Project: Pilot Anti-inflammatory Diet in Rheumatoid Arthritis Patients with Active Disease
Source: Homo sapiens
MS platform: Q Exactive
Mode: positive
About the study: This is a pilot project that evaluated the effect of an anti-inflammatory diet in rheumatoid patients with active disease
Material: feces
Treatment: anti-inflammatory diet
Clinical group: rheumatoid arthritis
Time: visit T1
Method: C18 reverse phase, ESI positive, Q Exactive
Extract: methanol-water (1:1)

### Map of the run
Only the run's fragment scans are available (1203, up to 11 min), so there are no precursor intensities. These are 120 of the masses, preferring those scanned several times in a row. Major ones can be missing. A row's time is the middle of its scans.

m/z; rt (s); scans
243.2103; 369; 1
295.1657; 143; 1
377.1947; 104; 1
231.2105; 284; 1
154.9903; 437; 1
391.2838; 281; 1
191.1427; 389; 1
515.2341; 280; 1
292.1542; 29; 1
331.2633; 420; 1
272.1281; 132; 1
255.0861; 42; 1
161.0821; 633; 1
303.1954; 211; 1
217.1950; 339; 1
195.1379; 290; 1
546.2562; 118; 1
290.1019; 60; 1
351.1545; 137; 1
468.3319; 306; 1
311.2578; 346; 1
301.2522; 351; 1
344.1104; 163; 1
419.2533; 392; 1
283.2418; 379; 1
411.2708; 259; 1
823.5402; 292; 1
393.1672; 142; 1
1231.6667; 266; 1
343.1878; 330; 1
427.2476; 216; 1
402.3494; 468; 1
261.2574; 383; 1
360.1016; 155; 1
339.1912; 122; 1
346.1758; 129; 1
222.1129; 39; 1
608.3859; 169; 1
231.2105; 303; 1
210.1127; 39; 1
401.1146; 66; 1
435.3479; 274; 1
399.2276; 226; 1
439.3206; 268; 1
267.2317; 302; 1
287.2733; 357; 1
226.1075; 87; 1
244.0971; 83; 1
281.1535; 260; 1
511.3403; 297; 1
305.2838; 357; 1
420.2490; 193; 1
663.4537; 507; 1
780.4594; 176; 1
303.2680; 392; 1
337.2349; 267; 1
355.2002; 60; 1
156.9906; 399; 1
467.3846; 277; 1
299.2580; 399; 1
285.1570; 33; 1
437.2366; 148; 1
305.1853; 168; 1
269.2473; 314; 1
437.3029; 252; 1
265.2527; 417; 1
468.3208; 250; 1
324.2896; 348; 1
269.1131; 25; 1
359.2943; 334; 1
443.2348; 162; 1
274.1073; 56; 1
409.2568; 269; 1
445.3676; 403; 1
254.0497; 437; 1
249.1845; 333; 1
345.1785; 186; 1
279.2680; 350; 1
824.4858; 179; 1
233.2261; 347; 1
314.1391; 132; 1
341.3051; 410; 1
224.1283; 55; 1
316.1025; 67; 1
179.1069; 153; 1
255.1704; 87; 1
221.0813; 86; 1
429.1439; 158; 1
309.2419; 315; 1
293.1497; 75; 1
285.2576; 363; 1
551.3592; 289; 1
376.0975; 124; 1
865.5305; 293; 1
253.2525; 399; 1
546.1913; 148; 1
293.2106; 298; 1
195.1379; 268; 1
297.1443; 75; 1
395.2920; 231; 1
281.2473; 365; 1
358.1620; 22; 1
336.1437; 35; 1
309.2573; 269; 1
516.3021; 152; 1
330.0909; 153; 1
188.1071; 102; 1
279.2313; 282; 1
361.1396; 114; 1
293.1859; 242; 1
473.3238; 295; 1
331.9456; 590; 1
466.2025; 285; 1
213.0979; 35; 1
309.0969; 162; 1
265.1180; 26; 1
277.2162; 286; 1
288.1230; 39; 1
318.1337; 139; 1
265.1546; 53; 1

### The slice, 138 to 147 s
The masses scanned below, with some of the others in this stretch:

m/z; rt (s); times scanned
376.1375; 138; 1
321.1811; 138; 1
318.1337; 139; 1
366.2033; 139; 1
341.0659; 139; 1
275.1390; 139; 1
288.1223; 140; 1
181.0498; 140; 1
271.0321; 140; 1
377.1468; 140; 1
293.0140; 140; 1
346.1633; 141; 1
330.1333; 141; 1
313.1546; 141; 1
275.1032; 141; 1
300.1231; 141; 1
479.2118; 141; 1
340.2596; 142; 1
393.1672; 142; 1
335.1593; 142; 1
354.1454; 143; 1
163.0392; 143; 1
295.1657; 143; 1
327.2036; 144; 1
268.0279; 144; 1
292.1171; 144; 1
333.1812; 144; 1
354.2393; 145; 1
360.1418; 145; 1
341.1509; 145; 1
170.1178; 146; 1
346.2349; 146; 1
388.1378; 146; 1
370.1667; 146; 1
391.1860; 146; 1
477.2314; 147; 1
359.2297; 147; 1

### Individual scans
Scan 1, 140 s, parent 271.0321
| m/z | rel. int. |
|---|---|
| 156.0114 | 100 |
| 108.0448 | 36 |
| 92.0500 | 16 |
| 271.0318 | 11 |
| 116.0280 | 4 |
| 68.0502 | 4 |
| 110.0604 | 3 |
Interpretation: [M+H]+, C9H10N4O2S2, Cc1nnc(NS(=O)(=O)c2ccc(N)cc2)s1, sulfamethizole [level 2]. (Benzenoids > Benzene and substituted derivatives).
Annotated peaks: 271.0318 = precursor; 156.0114 = C6H6NO2S+ (piece *S(=O)(=O)c1ccc(N)cc1); 116.0280 = C3H6N3S+; 110.0604 = C6H8NO+; 108.0448 = C6H6NO+; 92.0500 = C6H6N+ (piece *c1ccc(N)cc1)

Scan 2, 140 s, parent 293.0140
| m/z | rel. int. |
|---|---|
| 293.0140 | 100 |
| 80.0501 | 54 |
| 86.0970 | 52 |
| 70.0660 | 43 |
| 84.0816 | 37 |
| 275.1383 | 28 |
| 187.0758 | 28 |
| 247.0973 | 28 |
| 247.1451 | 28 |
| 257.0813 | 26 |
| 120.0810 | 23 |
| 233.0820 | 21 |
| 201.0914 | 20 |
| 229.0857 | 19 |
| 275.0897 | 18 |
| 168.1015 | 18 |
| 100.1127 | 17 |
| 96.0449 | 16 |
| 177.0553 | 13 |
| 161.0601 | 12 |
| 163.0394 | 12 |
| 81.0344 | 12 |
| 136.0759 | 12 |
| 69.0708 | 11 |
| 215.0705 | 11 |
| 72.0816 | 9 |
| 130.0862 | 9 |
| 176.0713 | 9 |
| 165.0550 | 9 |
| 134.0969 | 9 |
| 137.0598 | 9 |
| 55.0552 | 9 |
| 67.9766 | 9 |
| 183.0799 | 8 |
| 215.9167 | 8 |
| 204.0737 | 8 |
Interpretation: Comes out with scan 1, and the two masses fit one molecule, C9H10N4O2S2, as [M+H]+ there and [M+Na]+ here. So this ion is probably C9H10N4NaO2S2+.

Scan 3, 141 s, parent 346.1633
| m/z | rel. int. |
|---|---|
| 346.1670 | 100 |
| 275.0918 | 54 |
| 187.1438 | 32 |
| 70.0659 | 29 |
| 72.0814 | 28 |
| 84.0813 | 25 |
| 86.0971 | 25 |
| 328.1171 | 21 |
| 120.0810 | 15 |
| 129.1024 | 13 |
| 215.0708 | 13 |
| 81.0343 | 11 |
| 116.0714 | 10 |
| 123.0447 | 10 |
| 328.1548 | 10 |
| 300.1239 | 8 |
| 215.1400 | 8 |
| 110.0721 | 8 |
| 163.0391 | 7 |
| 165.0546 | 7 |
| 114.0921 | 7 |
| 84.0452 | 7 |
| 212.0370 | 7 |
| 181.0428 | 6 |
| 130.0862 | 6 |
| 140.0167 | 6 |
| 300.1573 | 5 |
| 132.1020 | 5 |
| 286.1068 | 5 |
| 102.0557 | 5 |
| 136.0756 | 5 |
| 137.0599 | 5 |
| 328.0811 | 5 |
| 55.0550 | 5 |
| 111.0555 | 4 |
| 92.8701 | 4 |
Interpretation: Neutral losses: H2O to 328.1548. By mass alone: 132.1020 C6H14NO2+, 129.1024 C6H13N2O+, 123.0447 C7H7O2+, 120.0810 C8H10N+, 116.0714 C5H10NO2+, 114.0921 C6H12NO+, 111.0555 C5H7N2O+, 102.0557 C4H8NO2+, 86.0971 C5H12N+, 84.0813 C5H10N+, 84.0452 C4H6NO+, 81.0343 C5H5O+, 72.0814 C4H10N+, 70.0659 C4H8N+, 55.0550 C4H7+.

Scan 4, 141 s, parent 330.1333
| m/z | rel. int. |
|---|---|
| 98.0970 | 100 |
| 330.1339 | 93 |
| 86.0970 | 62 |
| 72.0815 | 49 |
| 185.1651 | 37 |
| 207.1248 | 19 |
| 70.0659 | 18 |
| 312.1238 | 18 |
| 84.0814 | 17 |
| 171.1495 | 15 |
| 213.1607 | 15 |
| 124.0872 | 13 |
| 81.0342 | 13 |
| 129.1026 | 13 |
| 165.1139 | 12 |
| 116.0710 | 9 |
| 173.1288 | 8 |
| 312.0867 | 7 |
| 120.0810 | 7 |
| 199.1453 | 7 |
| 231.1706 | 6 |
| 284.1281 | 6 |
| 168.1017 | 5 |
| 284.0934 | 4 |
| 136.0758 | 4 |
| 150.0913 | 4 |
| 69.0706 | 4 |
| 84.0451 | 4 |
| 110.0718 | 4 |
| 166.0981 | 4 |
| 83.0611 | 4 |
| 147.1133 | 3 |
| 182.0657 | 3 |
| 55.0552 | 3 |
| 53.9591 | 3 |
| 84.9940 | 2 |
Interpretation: Neutral losses: H2O to 312.1238. By mass alone: 173.1288 C8H17N2O2+, 171.1495 C9H19N2O+, 165.1139 C8H13N4+, 129.1026 C6H13N2O+, 124.0872 C6H10N3+, 120.0810 C8H10N+, 116.0710 C5H10NO2+, 98.0970 C6H12N+, 86.0970 C5H12N+, 84.0814 C5H10N+, 81.0342 C5H5O+, 72.0815 C4H10N+, 70.0659 C4H8N+.

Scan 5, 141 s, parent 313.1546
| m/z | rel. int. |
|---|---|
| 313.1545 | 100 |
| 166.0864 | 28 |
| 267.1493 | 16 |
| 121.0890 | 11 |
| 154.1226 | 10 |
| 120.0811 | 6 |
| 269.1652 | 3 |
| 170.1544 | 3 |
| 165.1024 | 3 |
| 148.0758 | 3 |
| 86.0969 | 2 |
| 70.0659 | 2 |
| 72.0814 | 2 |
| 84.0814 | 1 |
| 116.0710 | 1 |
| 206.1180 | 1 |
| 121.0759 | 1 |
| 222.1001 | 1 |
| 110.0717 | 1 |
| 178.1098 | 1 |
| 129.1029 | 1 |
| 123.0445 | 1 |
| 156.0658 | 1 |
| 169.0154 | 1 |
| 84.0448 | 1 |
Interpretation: Likely formula C18H20N2O3 ([M+H]+, ion C18H21N2O3+). (p = 0.96). Likely class: Carboxylic acids and derivatives.
Annotated peaks: 313.1545 = precursor; 269.1652 = C17H21N2O+ loss of CO2; 267.1493 = C17H19N2O+ loss of CH2O2; 206.1180 = C12H16NO2+; 166.0864 = C9H12NO2+; 165.1024 = C9H13N2O+; 154.1226 = C9H16NO+; 148.0758 = C9H10NO+; 121.0890 = C8H11N+•; 121.0759 = C7H9N2+; 120.0811 = C8H10N+; 116.0710 = C5H10NO2+; 86.0969 = C5H12N+; 84.0814 = C5H10N+; 72.0814 = C4H10N+; 70.0659 = C4H8N+
Candidates for C18H20N2O3 [M+H]+, with the chance of each: 0.19 Phe-Phe, NC(Cc1ccccc1)C(=O)NC(Cc1ccccc1)C(=O)O; 0.81 not listed

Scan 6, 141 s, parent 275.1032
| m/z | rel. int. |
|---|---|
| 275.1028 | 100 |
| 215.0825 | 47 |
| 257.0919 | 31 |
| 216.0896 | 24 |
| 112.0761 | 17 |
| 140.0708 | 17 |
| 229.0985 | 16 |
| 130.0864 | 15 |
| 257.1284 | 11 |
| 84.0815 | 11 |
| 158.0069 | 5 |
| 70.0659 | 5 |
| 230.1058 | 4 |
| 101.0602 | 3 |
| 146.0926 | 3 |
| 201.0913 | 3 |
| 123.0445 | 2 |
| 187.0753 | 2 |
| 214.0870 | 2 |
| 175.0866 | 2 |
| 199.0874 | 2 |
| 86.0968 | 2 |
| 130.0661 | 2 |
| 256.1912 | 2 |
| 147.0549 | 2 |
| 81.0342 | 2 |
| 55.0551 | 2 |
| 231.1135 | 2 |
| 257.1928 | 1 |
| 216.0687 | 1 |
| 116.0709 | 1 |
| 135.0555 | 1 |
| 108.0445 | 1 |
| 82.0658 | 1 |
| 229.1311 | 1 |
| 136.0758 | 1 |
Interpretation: Likely formula C14H14N2O4 ([M+H]+, ion C14H15N2O4+). (p = 0.86).
Annotated peaks: 275.1028 = precursor; 257.0919 = C14H13N2O3+ loss of H2O; 229.0985 = C13H13N2O2+ loss of CH2O2; 216.0896 = C12H12N2O2+•; 215.0825 = C12H11N2O2+ loss of C2H4O2; 214.0870 = C13H12NO2+ loss of CH3NO2; 201.0913 = C13H13O2+ loss of CH2N2O2; 199.0874 = C12H11N2O+ loss of C2H4O3; 187.0753 = C12H11O2+ loss of C2H4N2O2; 175.0866 = C10H11N2O+; 147.0549 = C8H7N2O+; 140.0708 = C7H10NO2+; 130.0661 = C9H8N+; 123.0445 = C7H7O2+; 112.0761 = C6H10NO+; 101.0602 = C5H9O2+; 84.0815 = C5H10N+; 70.0659 = C4H8N+

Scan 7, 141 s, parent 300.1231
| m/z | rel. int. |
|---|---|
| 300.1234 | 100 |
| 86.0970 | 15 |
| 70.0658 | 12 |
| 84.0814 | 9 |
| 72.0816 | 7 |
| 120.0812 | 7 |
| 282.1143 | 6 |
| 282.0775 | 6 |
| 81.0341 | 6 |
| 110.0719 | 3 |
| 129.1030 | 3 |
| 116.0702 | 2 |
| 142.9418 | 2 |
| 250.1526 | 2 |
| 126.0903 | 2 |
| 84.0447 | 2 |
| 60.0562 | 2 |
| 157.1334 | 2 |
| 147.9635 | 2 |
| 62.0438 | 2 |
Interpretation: Neutral losses: H2O to 282.1143. By mass alone: 129.1030 C6H13N2O+, 120.0812 C8H10N+, 116.0702 C5H10NO2+, 86.0970 C5H12N+, 84.0814 C5H10N+, 84.0447 C4H6NO+, 81.0341 C5H5O+, 72.0816 C4H10N+, 70.0658 C4H8N+.

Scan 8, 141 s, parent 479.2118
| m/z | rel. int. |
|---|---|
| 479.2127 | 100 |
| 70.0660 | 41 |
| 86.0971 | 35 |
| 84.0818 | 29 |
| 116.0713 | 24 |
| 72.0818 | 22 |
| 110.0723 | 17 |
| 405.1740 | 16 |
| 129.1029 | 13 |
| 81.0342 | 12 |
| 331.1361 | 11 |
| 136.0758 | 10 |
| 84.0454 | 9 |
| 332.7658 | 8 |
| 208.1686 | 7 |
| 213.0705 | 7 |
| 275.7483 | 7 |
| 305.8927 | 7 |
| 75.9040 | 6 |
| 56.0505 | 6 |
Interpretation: By mass alone: 136.0758 C8H10NO+, 129.1029 C6H13N2O+, 116.0713 C5H10NO2+, 86.0971 C5H12N+, 81.0342 C5H5O+.

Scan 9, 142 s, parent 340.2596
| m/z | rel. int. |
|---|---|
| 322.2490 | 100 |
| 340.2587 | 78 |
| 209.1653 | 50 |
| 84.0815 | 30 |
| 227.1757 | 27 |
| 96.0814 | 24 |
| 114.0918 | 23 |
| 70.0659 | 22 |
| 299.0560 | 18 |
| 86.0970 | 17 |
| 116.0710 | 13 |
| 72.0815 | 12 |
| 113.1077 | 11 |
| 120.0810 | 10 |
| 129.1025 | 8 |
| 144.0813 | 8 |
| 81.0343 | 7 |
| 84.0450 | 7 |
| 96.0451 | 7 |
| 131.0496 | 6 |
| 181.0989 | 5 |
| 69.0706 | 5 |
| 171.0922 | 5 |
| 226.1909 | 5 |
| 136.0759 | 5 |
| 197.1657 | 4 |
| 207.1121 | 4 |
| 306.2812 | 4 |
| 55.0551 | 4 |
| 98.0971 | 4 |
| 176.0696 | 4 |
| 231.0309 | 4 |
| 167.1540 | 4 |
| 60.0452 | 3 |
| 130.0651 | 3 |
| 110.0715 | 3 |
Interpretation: Best ion formula, uncertain: C18H34N3O3+. (p = 0.54).
Annotated peaks: 340.2587 = precursor; 322.2490 = C18H32N3O2+ loss of H2O; 227.1757 = C12H23N2O2+; 209.1653 = C12H21N2O+; 197.1657 = C11H21N2O+; 171.0922 = C11H11N2+; 144.0813 = C10H10N+; 136.0759 = C8H10NO+; 131.0496 = C9H7O+; 129.1025 = C6H13N2O+; 120.0810 = C8H10N+; 116.0710 = C5H10NO2+; 114.0918 = C6H12NO+; 113.1077 = C6H13N2+; 96.0814 = C6H10N+; 96.0451 = C5H6NO+; 86.0970 = C5H12N+; 84.0815 = C5H10N+; 84.0450 = C4H6NO+; 81.0343 = C5H5O+; 72.0815 = C4H10N+; 70.0659 = C4H8N+; 69.0706 = C5H9+

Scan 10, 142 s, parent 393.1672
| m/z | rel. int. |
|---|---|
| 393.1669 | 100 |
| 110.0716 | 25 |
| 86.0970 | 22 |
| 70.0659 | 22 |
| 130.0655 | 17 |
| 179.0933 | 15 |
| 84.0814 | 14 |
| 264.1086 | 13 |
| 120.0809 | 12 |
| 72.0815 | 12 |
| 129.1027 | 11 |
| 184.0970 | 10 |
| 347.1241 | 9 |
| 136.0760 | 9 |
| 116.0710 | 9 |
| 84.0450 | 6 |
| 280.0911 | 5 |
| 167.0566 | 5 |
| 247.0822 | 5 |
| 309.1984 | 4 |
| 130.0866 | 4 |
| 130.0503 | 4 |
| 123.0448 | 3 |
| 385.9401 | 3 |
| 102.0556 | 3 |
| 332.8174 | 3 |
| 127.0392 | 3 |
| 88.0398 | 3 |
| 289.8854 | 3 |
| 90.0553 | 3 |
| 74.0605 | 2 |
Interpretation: By mass alone: 167.0566 C6H7N4O2+, 136.0760 C8H10NO+, 130.0866 C6H12NO2+, 130.0655 C9H8N+, 130.0503 C5H8NO3+, 129.1027 C6H13N2O+, 127.0392 C6H7O3+, 123.0448 C7H7O2+, 120.0809 C8H10N+, 116.0710 C5H10NO2+, 110.0716 C5H8N3+, 102.0556 C4H8NO2+, 90.0553 C3H8NO2+, 88.0398 C3H6NO2+, 86.0970 C5H12N+, 84.0814 C5H10N+, 84.0450 C4H6NO+, 74.0605 C3H8NO+, 72.0815 C4H10N+, 70.0659 C4H8N+. Formula candidates: C20H21N6O3+ 0.22.

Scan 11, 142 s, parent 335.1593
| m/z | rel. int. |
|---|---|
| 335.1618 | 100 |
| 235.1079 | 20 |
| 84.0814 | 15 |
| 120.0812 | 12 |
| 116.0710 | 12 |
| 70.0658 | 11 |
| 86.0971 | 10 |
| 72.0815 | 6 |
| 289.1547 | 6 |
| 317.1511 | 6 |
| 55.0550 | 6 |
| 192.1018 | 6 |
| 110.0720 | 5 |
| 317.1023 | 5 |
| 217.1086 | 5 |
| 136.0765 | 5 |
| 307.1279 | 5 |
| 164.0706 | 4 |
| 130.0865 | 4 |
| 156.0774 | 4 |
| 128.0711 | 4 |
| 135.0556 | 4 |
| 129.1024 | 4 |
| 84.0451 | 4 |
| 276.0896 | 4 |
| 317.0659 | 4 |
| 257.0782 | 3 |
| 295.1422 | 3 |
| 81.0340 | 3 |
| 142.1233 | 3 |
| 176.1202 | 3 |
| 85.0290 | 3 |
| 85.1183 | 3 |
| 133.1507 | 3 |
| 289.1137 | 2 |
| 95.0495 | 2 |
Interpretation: Best ion formula, uncertain: C17H23N2O5+. (p = 0.62).
Annotated peaks: 335.1618 = precursor; 317.1511 = C17H21N2O4+ loss of H2O; 295.1422 = C15H21NO5+•; 289.1547 = C16H21N2O3+ loss of CH2O2; 235.1079 = C12H15N2O3+; 192.1018 = C11H14NO2+; 176.1202 = C12H16O+•; 164.0706 = C9H10NO2+; 142.1233 = C8H16NO+; 136.0765 = C8H10NO+; 135.0556 = C7H7N2O+; 130.0865 = C6H12NO2+; 129.1024 = C6H13N2O+; 128.0711 = C6H10NO2+; 120.0812 = C8H10N+; 116.0710 = C5H10NO2+; 95.0495 = C6H7O+; 86.0971 = C5H12N+; 85.0290 = C4H5O2+; 84.0814 = C5H10N+; 84.0451 = C4H6NO+; 81.0340 = C5H5O+; 72.0815 = C4H10N+; 70.0658 = C4H8N+; 55.0550 = C4H7+

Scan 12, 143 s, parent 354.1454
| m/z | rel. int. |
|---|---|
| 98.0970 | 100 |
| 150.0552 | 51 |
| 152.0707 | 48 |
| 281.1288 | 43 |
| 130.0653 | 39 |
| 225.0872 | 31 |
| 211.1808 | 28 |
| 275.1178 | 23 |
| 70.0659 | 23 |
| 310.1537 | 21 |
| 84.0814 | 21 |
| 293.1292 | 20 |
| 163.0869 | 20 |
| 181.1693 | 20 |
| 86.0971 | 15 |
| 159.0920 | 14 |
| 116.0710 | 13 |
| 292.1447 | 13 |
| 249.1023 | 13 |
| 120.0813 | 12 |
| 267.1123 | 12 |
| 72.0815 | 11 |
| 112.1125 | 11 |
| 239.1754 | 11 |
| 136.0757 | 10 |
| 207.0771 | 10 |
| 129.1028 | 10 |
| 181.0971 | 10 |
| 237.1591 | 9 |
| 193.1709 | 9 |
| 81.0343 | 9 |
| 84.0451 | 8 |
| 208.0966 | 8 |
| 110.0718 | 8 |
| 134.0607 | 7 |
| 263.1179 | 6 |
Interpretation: Best ion formula, uncertain: C19H20N3O4+. (p = 0.58).
Annotated peaks: 293.1292 = C18H17N2O2+ loss of CH3NO2; 292.1447 = C18H18N3O+ loss of CH2O3; 281.1288 = C17H17N2O2+ loss of C2H3NO2; 275.1178 = C18H15N2O+ loss of CH5NO3; 267.1123 = C16H15N2O2+ loss of C3H5NO2; 263.1179 = C17H15N2O+ loss of C2H5NO3; 249.1023 = C16H13N2O+; 225.0872 = C10H13N2O4+; 208.0966 = C11H14NO3+; 207.0771 = C10H11N2O3+; 181.0971 = C9H13N2O2+; 163.0869 = C9H11N2O+; 159.0920 = C10H11N2+; 152.0707 = C8H10NO2+; 150.0552 = C8H8NO2+; 136.0757 = C8H10NO+; 134.0607 = C8H8NO+; 130.0653 = C9H8N+; 129.1028 = C6H13N2O+; 120.0813 = C8H10N+; 116.0710 = C5H10NO2+; 112.1125 = C7H14N+; 110.0718 = C5H8N3+; 98.0970 = C6H12N+; 86.0971 = C5H12N+; 84.0814 = C5H10N+; 84.0451 = C4H6NO+; 81.0343 = C5H5O+; 72.0815 = C4H10N+; 70.0659 = C4H8N+
Candidates for C19H19N3O4 [M+H]+, with the chance of each: 0.44 Cc1ncc(CO)c(C2NC(C(=O)O)Cc3c2[nH]c2ccccc32)c1O; 0.56 not listed

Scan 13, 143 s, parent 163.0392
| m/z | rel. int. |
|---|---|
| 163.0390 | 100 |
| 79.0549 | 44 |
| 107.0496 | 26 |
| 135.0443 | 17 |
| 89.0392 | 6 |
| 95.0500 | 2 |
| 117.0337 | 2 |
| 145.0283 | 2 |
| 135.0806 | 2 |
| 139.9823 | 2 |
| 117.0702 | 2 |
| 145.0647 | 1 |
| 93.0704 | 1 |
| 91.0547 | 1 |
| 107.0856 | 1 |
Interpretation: Ion formula C9H7O3+; adduct and structure open. (p = 1.00).
Annotated peaks: 163.0390 = precursor; 145.0283 = C9H5O2+ loss of H2O; 135.0443 = C8H7O2+ loss of CO; 117.0337 = C8H5O+ loss of CH2O2; 107.0496 = C7H7O+ loss of C2O2; 89.0392 = C7H5+ loss of C2H2O3; 79.0549 = C6H7+ loss of C3O3

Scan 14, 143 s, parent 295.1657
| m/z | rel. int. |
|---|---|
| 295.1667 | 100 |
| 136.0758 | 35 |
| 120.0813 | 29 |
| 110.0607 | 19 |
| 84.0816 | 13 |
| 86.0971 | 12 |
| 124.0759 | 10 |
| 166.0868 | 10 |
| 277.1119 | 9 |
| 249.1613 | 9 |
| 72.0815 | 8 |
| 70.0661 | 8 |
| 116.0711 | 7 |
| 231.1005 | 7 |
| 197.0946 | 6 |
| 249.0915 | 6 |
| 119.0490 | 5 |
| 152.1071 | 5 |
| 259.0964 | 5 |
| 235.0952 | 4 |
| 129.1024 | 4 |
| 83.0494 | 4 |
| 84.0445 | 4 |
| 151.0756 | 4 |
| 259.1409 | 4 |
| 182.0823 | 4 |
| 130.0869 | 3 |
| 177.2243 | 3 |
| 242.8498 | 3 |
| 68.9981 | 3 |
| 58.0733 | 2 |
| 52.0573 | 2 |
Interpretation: Likely formula C15H22N2O4 ([M+H]+, ion C15H23N2O4+). (p = 0.82). Likely class: Carboxylic acids and derivatives.
Annotated peaks: 295.1667 = precursor; 249.1613 = C14H21N2O2+ loss of CH2O2; 182.0823 = C9H12NO3+; 166.0868 = C9H12NO2+; 152.1071 = C9H14NO+; 151.0756 = C9H11O2+; 136.0758 = C8H10NO+; 130.0869 = C6H12NO2+; 129.1024 = C6H13N2O+; 124.0759 = C7H10NO+; 120.0813 = C8H10N+; 119.0490 = C8H7O+; 116.0711 = C5H10NO2+; 110.0607 = C6H8NO+; 86.0971 = C5H12N+; 84.0816 = C5H10N+; 84.0445 = C4H6NO+; 83.0494 = C5H7O+; 72.0815 = C4H10N+; 70.0661 = C4H8N+; 68.9981 = C3HO2+
Candidates for C15H22N2O4 [M+H]+, with the chance of each: 0.06 H-Leu-Tyr-OH, CC(C)CC(N)C(=O)NC(Cc1ccc(O)cc1)C(=O)O; 0.04 H-Tyr-Leu-OH, CC(C)CC(NC(=O)C(N)Cc1ccc(O)cc1)C(=O)O; 0.90 not listed

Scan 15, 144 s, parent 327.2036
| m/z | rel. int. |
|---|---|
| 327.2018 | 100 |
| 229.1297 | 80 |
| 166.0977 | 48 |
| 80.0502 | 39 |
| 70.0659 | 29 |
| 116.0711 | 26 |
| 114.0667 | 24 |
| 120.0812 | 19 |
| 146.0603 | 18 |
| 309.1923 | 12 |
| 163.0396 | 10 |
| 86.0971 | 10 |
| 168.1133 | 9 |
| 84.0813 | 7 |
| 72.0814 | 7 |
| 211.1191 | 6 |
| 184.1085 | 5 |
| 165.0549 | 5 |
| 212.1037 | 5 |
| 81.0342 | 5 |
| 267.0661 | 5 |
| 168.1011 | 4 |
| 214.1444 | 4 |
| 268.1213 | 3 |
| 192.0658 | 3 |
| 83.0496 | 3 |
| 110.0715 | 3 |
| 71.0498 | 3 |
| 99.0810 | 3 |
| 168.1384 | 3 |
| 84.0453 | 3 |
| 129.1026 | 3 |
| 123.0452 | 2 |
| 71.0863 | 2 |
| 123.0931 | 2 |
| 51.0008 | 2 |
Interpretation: Likely formula C15H26N4O4 ([M+H]+, ion C15H27N4O4+). (p = 0.84). Likely class: Carboxylic acids and derivatives.
Annotated peaks: 327.2018 = precursor; 309.1923 = C15H25N4O3+ loss of H2O; 229.1297 = C9H17N4O3+ loss of C6H10O; 214.1444 = C11H20NO3+; 212.1037 = C9H14N3O3+; 211.1191 = C9H15N4O2+; 184.1085 = C8H14N3O2+; 168.1133 = C8H14N3O+; 166.0977 = C8H12N3O+; 165.0549 = C9H9O3+; 163.0396 = C9H7O3+; 146.0603 = C9H8NO+; 120.0812 = C8H10N+; 116.0711 = C5H10NO2+; 114.0667 = C4H8N3O+; 86.0971 = C5H12N+; 84.0813 = C5H10N+; 81.0342 = C5H5O+; 80.0502 = C5H6N+; 72.0814 = C4H10N+; 70.0659 = C4H8N+

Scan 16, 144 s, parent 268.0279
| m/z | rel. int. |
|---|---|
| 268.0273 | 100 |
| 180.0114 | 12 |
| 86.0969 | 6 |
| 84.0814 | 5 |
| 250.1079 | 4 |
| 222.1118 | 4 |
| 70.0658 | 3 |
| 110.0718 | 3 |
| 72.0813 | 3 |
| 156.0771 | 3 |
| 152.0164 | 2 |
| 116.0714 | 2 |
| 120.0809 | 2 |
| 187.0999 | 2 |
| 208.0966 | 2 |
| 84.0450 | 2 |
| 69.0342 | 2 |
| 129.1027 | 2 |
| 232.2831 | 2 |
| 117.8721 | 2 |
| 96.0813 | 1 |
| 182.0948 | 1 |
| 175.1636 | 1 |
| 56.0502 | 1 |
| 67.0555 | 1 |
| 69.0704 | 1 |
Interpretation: By mass alone: 84.0450 C4H6NO+, 69.0342 C4H5O+, 56.0502 C3H6N+. Formula candidates: C13H12Cl2NO+ 0.34.

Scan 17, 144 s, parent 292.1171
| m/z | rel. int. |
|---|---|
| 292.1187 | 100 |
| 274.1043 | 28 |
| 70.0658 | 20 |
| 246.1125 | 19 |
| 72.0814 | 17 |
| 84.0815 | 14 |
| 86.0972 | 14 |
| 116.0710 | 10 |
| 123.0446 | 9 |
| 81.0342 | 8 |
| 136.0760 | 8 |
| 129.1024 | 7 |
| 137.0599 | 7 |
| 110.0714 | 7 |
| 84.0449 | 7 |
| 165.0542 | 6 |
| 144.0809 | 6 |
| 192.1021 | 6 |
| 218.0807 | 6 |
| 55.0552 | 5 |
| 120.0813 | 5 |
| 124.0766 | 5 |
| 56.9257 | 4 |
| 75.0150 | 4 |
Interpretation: Neutral losses: CH2O2 to 246.1125. By mass alone: 144.0809 C10H10N+, 136.0760 C8H10NO+, 129.1024 C6H13N2O+, 124.0766 C7H10NO+, 123.0446 C7H7O2+, 120.0813 C8H10N+, 116.0710 C5H10NO2+, 110.0714 C5H8N3+, 86.0972 C5H12N+, 84.0815 C5H10N+, 84.0449 C4H6NO+, 81.0342 C5H5O+, 72.0814 C4H10N+, 70.0658 C4H8N+.

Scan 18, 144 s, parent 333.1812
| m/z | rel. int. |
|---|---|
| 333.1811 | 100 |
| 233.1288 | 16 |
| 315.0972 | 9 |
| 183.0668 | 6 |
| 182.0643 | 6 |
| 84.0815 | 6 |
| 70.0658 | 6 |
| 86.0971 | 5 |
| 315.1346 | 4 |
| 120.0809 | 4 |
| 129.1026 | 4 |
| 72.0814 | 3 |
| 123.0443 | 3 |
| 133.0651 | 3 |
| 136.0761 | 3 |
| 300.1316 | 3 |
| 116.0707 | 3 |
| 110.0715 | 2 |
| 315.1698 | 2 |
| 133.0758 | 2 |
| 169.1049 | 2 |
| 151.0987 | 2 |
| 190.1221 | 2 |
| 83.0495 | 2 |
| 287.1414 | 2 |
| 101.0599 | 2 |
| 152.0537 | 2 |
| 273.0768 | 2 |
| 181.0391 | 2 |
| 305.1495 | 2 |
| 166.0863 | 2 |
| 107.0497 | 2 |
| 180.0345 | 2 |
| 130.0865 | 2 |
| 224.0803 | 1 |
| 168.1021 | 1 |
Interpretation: Best ion formula, uncertain: C18H25N2O4+. (p = 0.66).
Annotated peaks: 333.1811 = precursor; 315.1698 = C18H23N2O3+ loss of H2O; 305.1495 = C16H21N2O4+ loss of C2H4; 233.1288 = C13H17N2O2+; 168.1021 = C9H14NO2+; 166.0863 = C9H12NO2+; 151.0987 = C9H13NO+•; 136.0761 = C8H10NO+; 133.0758 = C8H9N2+; 133.0651 = C9H9O+; 130.0865 = C6H12NO2+; 129.1026 = C6H13N2O+; 123.0443 = C7H7O2+; 120.0809 = C8H10N+; 116.0707 = C5H10NO2+; 107.0497 = C7H7O+; 101.0599 = C5H9O2+; 86.0971 = C5H12N+; 84.0815 = C5H10N+; 83.0495 = C5H7O+; 72.0814 = C4H10N+; 70.0658 = C4H8N+

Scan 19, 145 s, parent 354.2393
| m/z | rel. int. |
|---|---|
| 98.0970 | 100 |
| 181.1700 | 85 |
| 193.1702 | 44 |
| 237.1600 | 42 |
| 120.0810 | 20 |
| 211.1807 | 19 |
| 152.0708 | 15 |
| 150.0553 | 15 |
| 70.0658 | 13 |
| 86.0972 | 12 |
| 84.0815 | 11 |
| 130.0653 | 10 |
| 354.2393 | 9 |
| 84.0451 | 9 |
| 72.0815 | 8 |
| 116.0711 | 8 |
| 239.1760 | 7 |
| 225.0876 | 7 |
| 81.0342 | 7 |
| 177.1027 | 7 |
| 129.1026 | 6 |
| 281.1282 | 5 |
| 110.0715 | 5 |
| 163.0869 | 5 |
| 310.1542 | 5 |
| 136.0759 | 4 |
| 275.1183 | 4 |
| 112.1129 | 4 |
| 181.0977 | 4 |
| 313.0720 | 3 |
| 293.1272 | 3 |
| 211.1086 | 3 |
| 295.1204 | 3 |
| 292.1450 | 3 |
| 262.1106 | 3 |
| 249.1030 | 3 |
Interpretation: Likely formula C18H31N3O4 ([M+H]+, ion C18H32N3O4+). (p = 0.88).
Annotated peaks: 354.2393 = precursor; 239.1760 = C13H23N2O2+; 237.1600 = C13H21N2O2+; 225.0876 = C10H13N2O4+; 211.1807 = C12H23N2O+; 193.1702 = C12H21N2+; 181.1700 = C11H21N2+; 177.1027 = C10H13N2O+; 163.0869 = C9H11N2O+; 152.0708 = C8H10NO2+; 150.0553 = C8H8NO2+; 136.0759 = C8H10NO+; 130.0653 = C9H8N+; 129.1026 = C6H13N2O+; 120.0810 = C8H10N+; 116.0711 = C5H10NO2+; 110.0715 = C5H8N3+; 98.0970 = C6H12N+; 86.0972 = C5H12N+; 84.0815 = C5H10N+; 84.0451 = C4H6NO+; 81.0342 = C5H5O+; 72.0815 = C4H10N+; 70.0658 = C4H8N+

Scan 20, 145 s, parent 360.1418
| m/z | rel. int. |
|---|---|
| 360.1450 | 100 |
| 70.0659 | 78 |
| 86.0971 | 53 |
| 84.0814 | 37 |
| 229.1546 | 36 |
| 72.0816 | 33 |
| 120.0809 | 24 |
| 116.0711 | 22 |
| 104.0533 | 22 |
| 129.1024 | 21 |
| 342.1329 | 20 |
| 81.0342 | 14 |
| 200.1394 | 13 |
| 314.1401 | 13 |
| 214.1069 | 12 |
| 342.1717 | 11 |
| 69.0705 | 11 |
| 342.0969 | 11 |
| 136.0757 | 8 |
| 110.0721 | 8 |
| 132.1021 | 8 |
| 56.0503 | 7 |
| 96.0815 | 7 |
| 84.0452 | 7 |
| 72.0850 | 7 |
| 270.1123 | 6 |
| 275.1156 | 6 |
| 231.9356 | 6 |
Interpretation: Neutral losses: H2O to 342.1329. By mass alone: 132.1021 C6H14NO2+, 129.1024 C6H13N2O+, 120.0809 C8H10N+, 116.0711 C5H10NO2+, 96.0815 C6H10N+, 86.0971 C5H12N+, 84.0814 C5H10N+, 84.0452 C4H6NO+, 81.0342 C5H5O+, 70.0659 C4H8N+, 69.0705 C5H9+. Formula candidates: C15H18N7O4+ 0.15.

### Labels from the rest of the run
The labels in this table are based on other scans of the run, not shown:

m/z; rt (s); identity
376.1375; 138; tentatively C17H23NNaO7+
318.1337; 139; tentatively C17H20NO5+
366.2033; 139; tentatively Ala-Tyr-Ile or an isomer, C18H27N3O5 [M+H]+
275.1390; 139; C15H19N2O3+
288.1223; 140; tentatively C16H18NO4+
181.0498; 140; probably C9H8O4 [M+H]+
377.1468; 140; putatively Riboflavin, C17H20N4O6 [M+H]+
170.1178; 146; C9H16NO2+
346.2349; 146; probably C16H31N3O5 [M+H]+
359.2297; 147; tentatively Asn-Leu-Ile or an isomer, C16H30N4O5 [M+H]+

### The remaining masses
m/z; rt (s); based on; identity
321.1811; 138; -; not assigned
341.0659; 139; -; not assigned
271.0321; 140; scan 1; putatively sulfamethizole, C9H10N4O2S2 [M+H]+, often an added standard
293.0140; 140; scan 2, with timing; probably [M+Na]+ of the molecule that gives 271.0321 (putatively sulfamethizole), often an added standard
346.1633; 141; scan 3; not assigned
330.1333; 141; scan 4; not assigned
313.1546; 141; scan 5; probably C18H20N2O3 [M+H]+
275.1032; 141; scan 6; probably C14H14N2O4 [M+H]+
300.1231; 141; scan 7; not assigned
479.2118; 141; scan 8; not assigned
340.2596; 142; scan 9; tentatively C18H34N3O3+
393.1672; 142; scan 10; not assigned
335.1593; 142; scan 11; tentatively C17H23N2O5+
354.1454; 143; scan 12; tentatively C19H20N3O4+
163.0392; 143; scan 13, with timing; probably [M+H-H2O]+ of the molecule that gives 181.0498 (C9H8O4)
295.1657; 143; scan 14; probably C15H22N2O4 [M+H]+
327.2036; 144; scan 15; probably C15H26N4O4 [M+H]+
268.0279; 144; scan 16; not assigned
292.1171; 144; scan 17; not assigned
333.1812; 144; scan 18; tentatively C18H25N2O4+
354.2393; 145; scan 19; probably C18H31N3O4 [M+H]+
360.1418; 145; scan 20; not assigned
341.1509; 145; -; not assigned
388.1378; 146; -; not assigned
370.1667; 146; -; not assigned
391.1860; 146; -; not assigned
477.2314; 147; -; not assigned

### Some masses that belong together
- At 140 s, 2 masses probably come from one molecule, C9H8O4: 181.0498 [M+H]+ and 163.0392 [M+H-H2O]+.
- At 140 s, 2 masses probably come from one molecule, putatively sulfamethizole (C9H10N4O2S2), often an added standard: 271.0321 [M+H]+ and 293.0140 [M+Na]+.